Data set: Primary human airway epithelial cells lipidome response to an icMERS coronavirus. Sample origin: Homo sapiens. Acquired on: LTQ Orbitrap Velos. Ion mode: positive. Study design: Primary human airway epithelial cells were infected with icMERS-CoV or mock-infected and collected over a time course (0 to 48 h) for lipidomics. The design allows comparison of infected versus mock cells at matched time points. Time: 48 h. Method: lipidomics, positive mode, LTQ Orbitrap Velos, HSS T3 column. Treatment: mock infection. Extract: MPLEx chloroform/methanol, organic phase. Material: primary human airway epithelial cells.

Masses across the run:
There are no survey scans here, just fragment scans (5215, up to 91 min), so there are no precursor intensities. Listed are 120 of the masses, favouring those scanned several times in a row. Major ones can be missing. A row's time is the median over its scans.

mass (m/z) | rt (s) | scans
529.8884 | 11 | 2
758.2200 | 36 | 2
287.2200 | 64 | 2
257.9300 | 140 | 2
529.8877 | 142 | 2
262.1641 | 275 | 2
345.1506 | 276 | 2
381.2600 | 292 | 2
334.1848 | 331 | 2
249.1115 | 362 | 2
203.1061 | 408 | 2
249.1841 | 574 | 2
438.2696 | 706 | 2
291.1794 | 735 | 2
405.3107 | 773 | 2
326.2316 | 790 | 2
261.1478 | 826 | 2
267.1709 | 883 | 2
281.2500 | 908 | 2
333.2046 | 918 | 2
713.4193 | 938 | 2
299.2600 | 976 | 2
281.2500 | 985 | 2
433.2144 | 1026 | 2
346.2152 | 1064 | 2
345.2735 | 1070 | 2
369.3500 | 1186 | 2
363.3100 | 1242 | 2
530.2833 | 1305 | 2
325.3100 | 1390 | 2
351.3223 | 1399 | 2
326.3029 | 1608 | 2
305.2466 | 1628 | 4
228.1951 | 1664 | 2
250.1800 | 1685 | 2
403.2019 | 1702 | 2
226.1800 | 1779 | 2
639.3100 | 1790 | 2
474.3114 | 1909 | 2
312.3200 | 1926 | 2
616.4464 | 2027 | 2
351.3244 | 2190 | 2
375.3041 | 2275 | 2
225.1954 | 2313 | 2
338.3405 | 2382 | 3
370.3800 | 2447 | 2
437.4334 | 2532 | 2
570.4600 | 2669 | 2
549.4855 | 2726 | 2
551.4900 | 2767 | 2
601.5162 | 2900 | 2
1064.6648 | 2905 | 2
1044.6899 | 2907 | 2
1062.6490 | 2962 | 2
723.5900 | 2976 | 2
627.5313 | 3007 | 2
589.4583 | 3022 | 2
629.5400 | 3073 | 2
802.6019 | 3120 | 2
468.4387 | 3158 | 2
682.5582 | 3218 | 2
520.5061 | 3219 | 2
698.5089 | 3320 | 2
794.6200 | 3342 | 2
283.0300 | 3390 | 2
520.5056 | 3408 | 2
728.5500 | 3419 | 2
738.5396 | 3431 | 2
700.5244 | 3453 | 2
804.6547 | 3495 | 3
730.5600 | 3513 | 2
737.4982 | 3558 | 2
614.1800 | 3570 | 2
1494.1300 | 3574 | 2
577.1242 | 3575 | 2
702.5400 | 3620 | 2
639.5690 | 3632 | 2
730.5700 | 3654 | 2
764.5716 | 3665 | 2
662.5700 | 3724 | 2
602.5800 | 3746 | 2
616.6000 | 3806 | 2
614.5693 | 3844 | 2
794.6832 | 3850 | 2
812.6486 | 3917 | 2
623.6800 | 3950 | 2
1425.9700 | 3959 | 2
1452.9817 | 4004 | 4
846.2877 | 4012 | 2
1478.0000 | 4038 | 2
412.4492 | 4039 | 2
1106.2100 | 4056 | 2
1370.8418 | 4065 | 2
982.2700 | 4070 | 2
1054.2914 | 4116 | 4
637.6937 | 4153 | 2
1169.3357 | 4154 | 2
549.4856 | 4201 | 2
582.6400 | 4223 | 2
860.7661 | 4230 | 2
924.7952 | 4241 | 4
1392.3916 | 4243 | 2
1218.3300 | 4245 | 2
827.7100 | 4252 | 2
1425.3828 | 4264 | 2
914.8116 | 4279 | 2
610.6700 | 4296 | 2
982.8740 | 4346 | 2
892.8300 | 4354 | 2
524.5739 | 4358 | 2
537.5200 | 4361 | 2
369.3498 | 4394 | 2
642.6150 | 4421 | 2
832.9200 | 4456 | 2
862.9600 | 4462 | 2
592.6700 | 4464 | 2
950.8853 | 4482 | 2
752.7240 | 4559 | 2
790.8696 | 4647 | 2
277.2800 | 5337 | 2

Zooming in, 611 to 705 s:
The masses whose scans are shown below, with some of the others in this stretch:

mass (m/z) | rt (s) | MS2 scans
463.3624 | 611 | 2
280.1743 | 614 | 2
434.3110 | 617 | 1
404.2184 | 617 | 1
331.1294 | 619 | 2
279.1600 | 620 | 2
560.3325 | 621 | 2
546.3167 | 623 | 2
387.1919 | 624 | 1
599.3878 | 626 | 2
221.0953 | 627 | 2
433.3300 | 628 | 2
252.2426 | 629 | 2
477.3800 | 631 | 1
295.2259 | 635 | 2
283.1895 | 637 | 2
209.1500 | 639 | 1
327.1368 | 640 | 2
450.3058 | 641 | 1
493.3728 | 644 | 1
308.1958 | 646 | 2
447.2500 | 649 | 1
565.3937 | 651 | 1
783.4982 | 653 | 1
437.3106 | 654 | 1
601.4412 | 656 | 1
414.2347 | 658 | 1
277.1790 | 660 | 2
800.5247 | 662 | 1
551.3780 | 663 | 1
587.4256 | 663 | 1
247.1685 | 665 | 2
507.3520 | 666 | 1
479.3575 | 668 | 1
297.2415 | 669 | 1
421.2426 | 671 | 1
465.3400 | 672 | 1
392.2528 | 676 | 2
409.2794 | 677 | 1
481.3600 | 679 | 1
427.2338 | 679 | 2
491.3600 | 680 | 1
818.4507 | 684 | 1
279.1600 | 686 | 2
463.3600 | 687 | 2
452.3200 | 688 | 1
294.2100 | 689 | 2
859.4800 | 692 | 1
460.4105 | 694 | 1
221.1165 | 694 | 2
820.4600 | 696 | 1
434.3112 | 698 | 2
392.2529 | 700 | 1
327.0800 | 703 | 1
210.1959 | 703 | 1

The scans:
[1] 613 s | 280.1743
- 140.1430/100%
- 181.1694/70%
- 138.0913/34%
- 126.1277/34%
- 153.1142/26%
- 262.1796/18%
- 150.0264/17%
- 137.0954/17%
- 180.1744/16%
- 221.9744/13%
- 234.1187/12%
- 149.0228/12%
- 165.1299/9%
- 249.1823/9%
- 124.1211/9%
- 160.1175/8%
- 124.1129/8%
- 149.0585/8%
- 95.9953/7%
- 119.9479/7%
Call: Small ions: 140.1430 C9H18N+, 138.0913 C8H12NO+, 126.1277 C8H16N+.

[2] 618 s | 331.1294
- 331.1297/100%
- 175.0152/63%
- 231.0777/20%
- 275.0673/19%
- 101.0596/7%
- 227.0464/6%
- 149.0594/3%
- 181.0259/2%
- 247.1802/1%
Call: Tentative composition C15H24O6P+.
Candidates for C15H23O6P [M+H]+, with the chance of each: CCCCOP(=O)(OCC1(CO)COC1)Oc1ccccc1 (in silico): 0.15 | other: 0.85
Peak formulas, by exact mass: 331.1297 = C15H24O6P+ (precursor) | 275.0673 = C11H16O6P+ | 231.0777 = C10H16O4P+ | 227.0464 = C10H12O4P+ | 175.0152 = C6H8O4P+ | 149.0594 = C9H9O2+ | 101.0596 = C5H9O2+

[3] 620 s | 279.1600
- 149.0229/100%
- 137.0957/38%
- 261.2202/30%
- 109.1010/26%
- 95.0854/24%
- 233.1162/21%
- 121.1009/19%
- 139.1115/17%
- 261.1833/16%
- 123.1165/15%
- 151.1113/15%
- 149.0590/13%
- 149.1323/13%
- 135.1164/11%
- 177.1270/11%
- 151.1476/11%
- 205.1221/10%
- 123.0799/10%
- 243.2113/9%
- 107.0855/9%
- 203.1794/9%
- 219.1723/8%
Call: Small ions: 151.1476 C11H19+, 151.1113 C10H15O+, 149.1323 C11H17+, 139.1115 C9H15O+, 137.0957 C9H13O+, 135.1164 C10H15+, 123.1165 C9H15+, 121.1009 C9H13+, 109.1010 C8H13+, 107.0855 C8H11+, 95.0854 C7H11+. Tentative formulas, best first: C13H27O4S+, score 0.08.

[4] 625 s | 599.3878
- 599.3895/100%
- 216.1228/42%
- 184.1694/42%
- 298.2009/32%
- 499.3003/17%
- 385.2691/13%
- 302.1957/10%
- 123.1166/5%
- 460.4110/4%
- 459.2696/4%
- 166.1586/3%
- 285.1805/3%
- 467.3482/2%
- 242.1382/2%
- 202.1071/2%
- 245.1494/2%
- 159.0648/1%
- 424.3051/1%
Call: Tentative formulas, best first: C31H55N2O9+, score 0.61. Assuming C31H55N2O9+: fragment formulas: 499.3003 C25H43N2O8+, 467.3482 C26H47N2O5+, 459.2696 C22H39N2O8+, 385.2691 C20H37N2O5+, 302.1957 C15H28NO5+, 298.2009 C16H28NO4+, 285.1805 C14H25N2O4+, 242.1382 C12H20NO4+, 216.1228 C10H18NO4+, 202.1071 C9H16NO4+, 184.1694 C11H22NO+, 166.1586 C11H20N+, 123.1166 C9H15+.

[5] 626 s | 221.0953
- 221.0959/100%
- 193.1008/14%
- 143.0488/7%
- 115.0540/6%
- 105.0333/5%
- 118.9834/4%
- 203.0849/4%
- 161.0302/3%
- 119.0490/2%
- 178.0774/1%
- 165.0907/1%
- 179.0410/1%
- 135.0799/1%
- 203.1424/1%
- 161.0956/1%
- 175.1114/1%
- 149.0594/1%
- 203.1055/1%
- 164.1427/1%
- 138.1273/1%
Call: Composition C16H13O+; not identified further.
Peak formulas, by exact mass: 221.0959 = C16H13O+ (precursor) | 203.0849 = C16H11+ | 193.1008 = C15H13+ | 143.0488 = C10H7O+ | 119.0490 = C8H7O+ | 115.0540 = C9H7+ | 105.0333 = C7H5O+

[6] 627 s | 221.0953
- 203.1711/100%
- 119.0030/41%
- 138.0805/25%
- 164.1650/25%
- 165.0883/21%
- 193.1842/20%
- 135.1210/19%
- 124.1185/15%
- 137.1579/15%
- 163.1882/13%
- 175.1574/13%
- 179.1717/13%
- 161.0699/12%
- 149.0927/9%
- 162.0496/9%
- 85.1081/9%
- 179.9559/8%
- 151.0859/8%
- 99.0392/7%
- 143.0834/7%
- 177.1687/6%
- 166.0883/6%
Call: Composition C16H13O+; not identified further. This scan alone may not settle the call. Much of the strong signal is not assigned to this ion.

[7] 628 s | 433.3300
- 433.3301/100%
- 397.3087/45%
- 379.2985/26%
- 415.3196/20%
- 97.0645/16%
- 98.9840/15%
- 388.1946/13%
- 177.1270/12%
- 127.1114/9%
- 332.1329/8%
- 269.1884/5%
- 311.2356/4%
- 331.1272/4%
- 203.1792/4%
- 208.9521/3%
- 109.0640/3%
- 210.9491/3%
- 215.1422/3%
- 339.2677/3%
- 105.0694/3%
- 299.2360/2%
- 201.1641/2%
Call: Composition C27H45O4+; not identified further. Likely class: Steroids and steroid derivatives.
Peak formulas, by exact mass: 433.3301 = C27H45O4+ (precursor) | 415.3196 = C27H43O3+ | 397.3087 = C27H41O2+ | 379.2985 = C27H39O+ | 339.2677 = C24H35O+ | 299.2360 = C21H31O+ | 215.1422 = C15H19O+ | 203.1792 = C15H23+ | 201.1641 = C15H21+ | 177.1270 = C12H17O+ | 127.1114 = C8H15O+ | 109.0640 = C7H9O+ | 105.0694 = C8H9+ | 97.0645 = C6H9O+

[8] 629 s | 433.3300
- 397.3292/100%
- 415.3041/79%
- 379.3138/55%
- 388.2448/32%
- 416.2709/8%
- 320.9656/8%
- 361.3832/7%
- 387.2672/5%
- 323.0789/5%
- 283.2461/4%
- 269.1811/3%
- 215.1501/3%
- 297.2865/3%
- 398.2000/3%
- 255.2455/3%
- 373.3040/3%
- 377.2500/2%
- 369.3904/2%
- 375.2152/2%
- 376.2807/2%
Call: Tentative composition C27H45O4+. Much of the strong signal is not assigned to this ion.

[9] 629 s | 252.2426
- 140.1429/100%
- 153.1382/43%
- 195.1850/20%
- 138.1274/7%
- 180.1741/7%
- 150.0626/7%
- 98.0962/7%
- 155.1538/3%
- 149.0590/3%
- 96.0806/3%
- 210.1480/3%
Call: C15H30N3+; most likely C15H29N3 as [M+H]+. No structure assigned.
Peak formulas, by exact mass: 195.1850 = C12H23N2+ | 180.1741 = C12H22N+ | 153.1382 = C9H17N2+ | 140.1429 = C9H18N+ | 138.1274 = C9H16N+ | 98.0962 = C6H12N+

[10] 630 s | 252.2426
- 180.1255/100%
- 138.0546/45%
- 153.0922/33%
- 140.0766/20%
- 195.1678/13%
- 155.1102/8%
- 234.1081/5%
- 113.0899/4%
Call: Composition C15H30N3+; not identified further. This scan alone may not settle the call. Much of the strong signal is not assigned to this ion.

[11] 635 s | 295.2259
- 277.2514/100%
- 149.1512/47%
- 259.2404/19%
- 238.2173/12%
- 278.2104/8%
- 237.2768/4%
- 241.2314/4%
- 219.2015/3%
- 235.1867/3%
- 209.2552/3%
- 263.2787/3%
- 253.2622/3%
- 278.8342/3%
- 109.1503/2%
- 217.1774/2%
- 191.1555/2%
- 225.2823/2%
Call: Composition C18H31O3+; not identified further. This scan alone may not settle the call. Much of the strong signal is not assigned to this ion.

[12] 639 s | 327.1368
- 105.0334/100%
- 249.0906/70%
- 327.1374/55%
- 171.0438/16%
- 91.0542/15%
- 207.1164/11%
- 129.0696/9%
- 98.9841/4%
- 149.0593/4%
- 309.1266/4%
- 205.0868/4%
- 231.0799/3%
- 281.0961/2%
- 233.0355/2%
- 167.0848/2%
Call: C23H19O2+; most likely C23H18O2 as [M+H]+. No structure assigned.
Candidates for C23H18O2 [M+H]+, with the chance of each: (2,5-diphenyl-2,3-dihydrofuran-4-yl)-phenylmethanone, O=C(C1=C(c2ccccc2)OC(c2ccccc2)C1)c1ccccc1: 0.10 | (2-benzoyl-3-phenylcyclopropyl)-phenylmethanone, O=C(c1ccccc1)C1C(C(=O)c2ccccc2)C1c1ccccc1: 0.08 | (1-benzoyl-2-phenylcyclopropyl)-phenylmethanone, O=C(c1ccccc1)C1(C(=O)c2ccccc2)CC1c1ccccc1: 0.05 | other: 0.77
Peak formulas, by exact mass: 327.1374 = C23H19O2+ (precursor) | 249.0906 = C17H13O2+ | 207.1164 = C16H15+ | 171.0438 = C11H7O2+ | 149.0593 = C9H9O2+ | 129.0696 = C10H9+ | 105.0334 = C7H5O+ | 91.0542 = C7H7+

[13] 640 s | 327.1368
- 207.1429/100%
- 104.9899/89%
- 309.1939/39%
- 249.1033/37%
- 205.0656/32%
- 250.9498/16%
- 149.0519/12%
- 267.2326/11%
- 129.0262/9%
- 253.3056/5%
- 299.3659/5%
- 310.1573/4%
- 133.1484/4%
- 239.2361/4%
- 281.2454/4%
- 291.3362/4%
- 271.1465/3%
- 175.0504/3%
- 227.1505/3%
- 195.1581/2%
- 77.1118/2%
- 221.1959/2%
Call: Composition C23H19O2+; not identified further. This scan alone may not settle the call. Much of the strong signal is not assigned to this ion.

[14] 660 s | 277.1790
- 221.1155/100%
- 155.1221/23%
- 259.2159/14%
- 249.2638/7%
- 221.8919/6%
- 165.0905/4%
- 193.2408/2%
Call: Composition C17H25O3+; not identified further. This scan alone may not settle the call.

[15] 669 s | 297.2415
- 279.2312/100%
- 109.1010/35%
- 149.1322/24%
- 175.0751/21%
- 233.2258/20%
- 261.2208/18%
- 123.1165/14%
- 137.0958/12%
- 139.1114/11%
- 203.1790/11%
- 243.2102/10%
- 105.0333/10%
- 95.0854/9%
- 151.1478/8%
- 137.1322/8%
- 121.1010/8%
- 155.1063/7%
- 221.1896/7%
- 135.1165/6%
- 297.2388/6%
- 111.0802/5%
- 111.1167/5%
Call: Composition C18H33O3+; not identified further.
Peak formulas, by exact mass: 297.2388 = C18H33O3+ (precursor) | 279.2312 = C18H31O2+ | 261.2208 = C18H29O+ | 243.2102 = C18H27+ | 233.2258 = C17H29+ | 221.1896 = C15H25O+ | 203.1790 = C15H23+ | 155.1063 = C9H15O2+ | 151.1478 = C11H19+ | 149.1322 = C11H17+ | 139.1114 = C9H15O+ | 137.1322 = C10H17+ | 137.0958 = C9H13O+ | 135.1165 = C10H15+ | 123.1165 = C9H15+ | 121.1010 = C9H13+ | 111.1167 = C8H15+ | 111.0802 = C7H11O+ | 109.1010 = C8H13+ | 105.0333 = C7H5O+ | 95.0854 = C7H11+

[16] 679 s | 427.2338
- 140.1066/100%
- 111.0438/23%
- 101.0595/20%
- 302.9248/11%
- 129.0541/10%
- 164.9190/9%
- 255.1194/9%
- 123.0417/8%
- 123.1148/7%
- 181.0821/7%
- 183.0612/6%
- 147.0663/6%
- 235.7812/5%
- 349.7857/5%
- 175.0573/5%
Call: Small ions: 147.0663 C7H7N4+, 140.1066 C8H14NO+, 111.0438 C6H7O2+, 101.0595 C5H9O2+.

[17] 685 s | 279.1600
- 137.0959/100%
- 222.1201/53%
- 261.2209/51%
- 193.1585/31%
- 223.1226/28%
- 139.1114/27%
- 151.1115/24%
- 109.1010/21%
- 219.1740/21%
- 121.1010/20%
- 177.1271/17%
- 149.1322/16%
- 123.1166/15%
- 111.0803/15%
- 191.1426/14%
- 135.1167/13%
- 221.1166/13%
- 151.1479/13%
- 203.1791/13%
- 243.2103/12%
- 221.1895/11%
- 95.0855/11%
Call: Small ions: 151.1479 C11H19+, 151.1115 C10H15O+, 149.1322 C11H17+, 139.1114 C9H15O+, 137.0959 C9H13O+, 135.1167 C10H15+, 123.1166 C9H15+, 121.1010 C9H13+, 111.0803 C7H11O+, 109.1010 C8H13+, 95.0855 C7H11+.

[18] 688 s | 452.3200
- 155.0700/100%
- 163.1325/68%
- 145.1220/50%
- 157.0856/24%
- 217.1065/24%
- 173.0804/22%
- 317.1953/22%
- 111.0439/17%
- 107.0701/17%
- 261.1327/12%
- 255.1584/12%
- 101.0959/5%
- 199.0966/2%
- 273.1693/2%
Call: [M+NH4]+ of C22H42O8: Bis[2-(2-butoxyethoxy)ethyl] hexandioate, CCCCOCCOCCOC(=O)CCCCC(=O)OCCOCCOCCCC, or an isomer much like it.
Candidates for C22H42O8 [M+NH4]+, with the chance of each: Bis[2-(2-butoxyethoxy)ethyl] hexandioate, CCCCOCCOCCOC(=O)CCCCC(=O)OCCOCCOCCCC: 0.36 | bis[2-[2-(2-methylpropoxy)ethoxy]ethyl] hexanedioate, CC(C)COCCOCCOC(=O)CCCCC(=O)OCCOCCOCC(C)C: 0.07 | bis[2-(2-butoxyethoxy)ethyl] 3-methylpentanedioate, CCCCOCCOCCOC(=O)CC(C)CC(=O)OCCOCCOCCCC: 0.03 | other: 0.54
Peak formulas, by exact mass: 217.1065 = C10H17O5+ | 173.0804 = C8H13O4+ | 163.1325 = C8H19O3+ | 157.0856 = C8H13O3+ | 155.0700 = C8H11O3+ | 145.1220 = C8H17O2+ | 111.0439 = C6H7O2+ | 107.0701 = C4H11O3+ | 101.0959 = C6H13O+

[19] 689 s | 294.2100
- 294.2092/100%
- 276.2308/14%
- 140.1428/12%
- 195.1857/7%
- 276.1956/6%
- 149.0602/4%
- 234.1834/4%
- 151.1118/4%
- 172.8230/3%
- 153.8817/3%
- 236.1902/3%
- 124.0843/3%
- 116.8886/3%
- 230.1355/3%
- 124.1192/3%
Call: Unknown.

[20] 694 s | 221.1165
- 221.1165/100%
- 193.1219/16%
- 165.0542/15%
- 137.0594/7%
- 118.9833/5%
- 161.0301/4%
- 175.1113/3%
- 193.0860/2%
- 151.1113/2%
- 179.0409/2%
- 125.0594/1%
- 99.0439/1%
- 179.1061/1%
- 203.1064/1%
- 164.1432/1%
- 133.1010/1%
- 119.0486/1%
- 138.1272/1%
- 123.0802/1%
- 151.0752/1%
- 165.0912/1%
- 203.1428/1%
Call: Composition C13H17O3+; not identified further.
Peak formulas, by exact mass: 221.1165 = C13H17O3+ (precursor) | 203.1064 = C13H15O2+ | 193.1219 = C12H17O2+ | 193.0860 = C11H13O3+ | 179.1061 = C11H15O2+ | 175.1113 = C12H15O+ | 165.0912 = C10H13O2+ | 165.0542 = C9H9O3+ | 151.1113 = C10H15O+ | 151.0752 = C9H11O2+ | 137.0594 = C8H9O2+ | 133.1010 = C10H13+ | 125.0594 = C7H9O2+ | 123.0802 = C8H11O+ | 119.0486 = C8H7O+ | 99.0439 = C5H7O2+

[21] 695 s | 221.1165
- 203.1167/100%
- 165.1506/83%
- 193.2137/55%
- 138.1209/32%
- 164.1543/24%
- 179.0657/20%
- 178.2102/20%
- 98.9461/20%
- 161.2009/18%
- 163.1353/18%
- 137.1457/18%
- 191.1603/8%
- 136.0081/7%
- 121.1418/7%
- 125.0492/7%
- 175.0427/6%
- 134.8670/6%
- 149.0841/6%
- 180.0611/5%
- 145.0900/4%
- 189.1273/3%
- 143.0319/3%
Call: Composition C13H17O3+; not identified further. This scan alone may not settle the call. Much of the strong signal is not assigned to this ion.

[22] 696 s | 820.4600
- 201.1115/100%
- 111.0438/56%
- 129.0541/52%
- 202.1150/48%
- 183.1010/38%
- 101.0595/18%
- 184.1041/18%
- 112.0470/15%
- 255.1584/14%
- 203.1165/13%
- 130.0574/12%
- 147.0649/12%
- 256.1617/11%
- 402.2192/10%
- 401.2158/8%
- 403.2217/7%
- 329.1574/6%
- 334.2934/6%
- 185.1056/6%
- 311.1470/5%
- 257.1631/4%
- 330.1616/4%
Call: Small ions: 111.0438 C6H7O2+, 101.0595 C5H9O2+.

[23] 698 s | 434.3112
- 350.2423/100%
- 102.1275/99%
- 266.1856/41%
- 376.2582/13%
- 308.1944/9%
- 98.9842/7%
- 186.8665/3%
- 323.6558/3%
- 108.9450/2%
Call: Small ions: 102.1275 C6H16N+.

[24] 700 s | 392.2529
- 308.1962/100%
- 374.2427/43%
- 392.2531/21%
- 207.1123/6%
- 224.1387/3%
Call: C21H34N3O4+; most likely C21H33N3O4 as [M+H]+. No structure assigned. Likely class: Benzene and substituted derivatives.
Candidates for C21H33N3O4 [M+H]+, with the chance of each: CC(C)(C)C(=O)Nc1cc(NC(=O)C(C)(C)C)c(O)c(NC(=O)C(C)(C)C)c1 (in silico): 0.04 | CC(C)CC(=O)Nc1cc(NC(=O)CC(C)C)c(O)c(NC(=O)CC(C)C)c1 (in silico): 0.04 | CCCCC(=O)Nc1cc(NC(=O)CCCC)c(O)c(NC(=O)CCCC)c1 (in silico): 0.03 | other: 0.89
Peak formulas, by exact mass: 392.2531 = C21H34N3O4+ (precursor) | 374.2427 = C21H32N3O3+ | 308.1962 = C16H26N3O3+ | 207.1123 = C11H15N2O2+

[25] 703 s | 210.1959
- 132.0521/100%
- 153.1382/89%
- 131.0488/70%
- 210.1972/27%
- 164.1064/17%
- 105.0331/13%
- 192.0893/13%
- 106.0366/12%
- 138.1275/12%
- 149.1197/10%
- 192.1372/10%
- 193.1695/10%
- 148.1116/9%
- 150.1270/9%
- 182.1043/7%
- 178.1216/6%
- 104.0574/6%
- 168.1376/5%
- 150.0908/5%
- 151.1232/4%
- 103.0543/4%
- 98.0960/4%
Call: Composition C12H24N3+; not identified further. This scan alone may not settle the call.

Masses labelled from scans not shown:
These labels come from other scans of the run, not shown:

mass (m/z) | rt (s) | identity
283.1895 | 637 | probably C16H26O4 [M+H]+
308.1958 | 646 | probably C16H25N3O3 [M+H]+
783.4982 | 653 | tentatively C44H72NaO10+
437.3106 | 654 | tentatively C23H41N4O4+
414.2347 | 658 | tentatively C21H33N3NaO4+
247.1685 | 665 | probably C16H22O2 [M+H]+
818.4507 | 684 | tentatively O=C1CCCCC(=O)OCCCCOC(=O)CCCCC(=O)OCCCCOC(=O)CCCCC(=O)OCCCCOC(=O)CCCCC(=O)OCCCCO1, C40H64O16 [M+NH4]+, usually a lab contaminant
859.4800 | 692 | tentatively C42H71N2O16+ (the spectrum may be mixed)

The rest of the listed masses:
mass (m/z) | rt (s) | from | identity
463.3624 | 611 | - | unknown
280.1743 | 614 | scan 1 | unknown
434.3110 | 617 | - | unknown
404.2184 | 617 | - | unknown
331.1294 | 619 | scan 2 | tentatively C15H24O6P+
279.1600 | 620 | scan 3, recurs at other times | unknown (perhaps background, or a peak's tail)
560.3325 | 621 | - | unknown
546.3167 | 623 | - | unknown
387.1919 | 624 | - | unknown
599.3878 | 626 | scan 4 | unknown
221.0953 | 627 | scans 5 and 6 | C16H13O+
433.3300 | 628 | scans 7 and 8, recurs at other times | C27H45O4+ (perhaps background, or a peak's tail)
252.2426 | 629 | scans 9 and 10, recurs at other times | probably C15H29N3 [M+H]+ (perhaps background, or a peak's tail)
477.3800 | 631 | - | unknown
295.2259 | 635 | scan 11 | probably C18H31O3+ (the spectrum may be mixed)
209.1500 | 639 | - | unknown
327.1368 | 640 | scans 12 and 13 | probably C23H18O2 [M+H]+
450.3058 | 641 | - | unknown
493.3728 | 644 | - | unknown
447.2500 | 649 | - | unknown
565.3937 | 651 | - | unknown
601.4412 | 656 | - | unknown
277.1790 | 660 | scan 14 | probably C17H25O3+
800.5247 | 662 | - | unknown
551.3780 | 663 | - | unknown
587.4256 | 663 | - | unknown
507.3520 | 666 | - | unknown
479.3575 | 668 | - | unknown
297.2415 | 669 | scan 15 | C18H33O3+
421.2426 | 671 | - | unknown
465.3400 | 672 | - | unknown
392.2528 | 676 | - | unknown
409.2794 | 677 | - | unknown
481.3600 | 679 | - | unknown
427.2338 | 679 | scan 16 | unknown
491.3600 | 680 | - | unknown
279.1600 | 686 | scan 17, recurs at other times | unknown (perhaps background, or a peak's tail)
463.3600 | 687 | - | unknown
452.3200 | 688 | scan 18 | Bis[2-(2-butoxyethoxy)ethyl] hexandioate or an isomer, C22H42O8 [M+NH4]+, usually a lab contaminant
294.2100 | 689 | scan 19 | unknown
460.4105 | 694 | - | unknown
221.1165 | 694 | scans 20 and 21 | C13H17O3+
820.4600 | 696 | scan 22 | unknown
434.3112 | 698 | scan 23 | unknown
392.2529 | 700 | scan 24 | probably C21H33N3O4 [M+H]+
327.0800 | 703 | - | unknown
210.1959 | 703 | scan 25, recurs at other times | probably C12H24N3+ (perhaps background, or a peak's tail)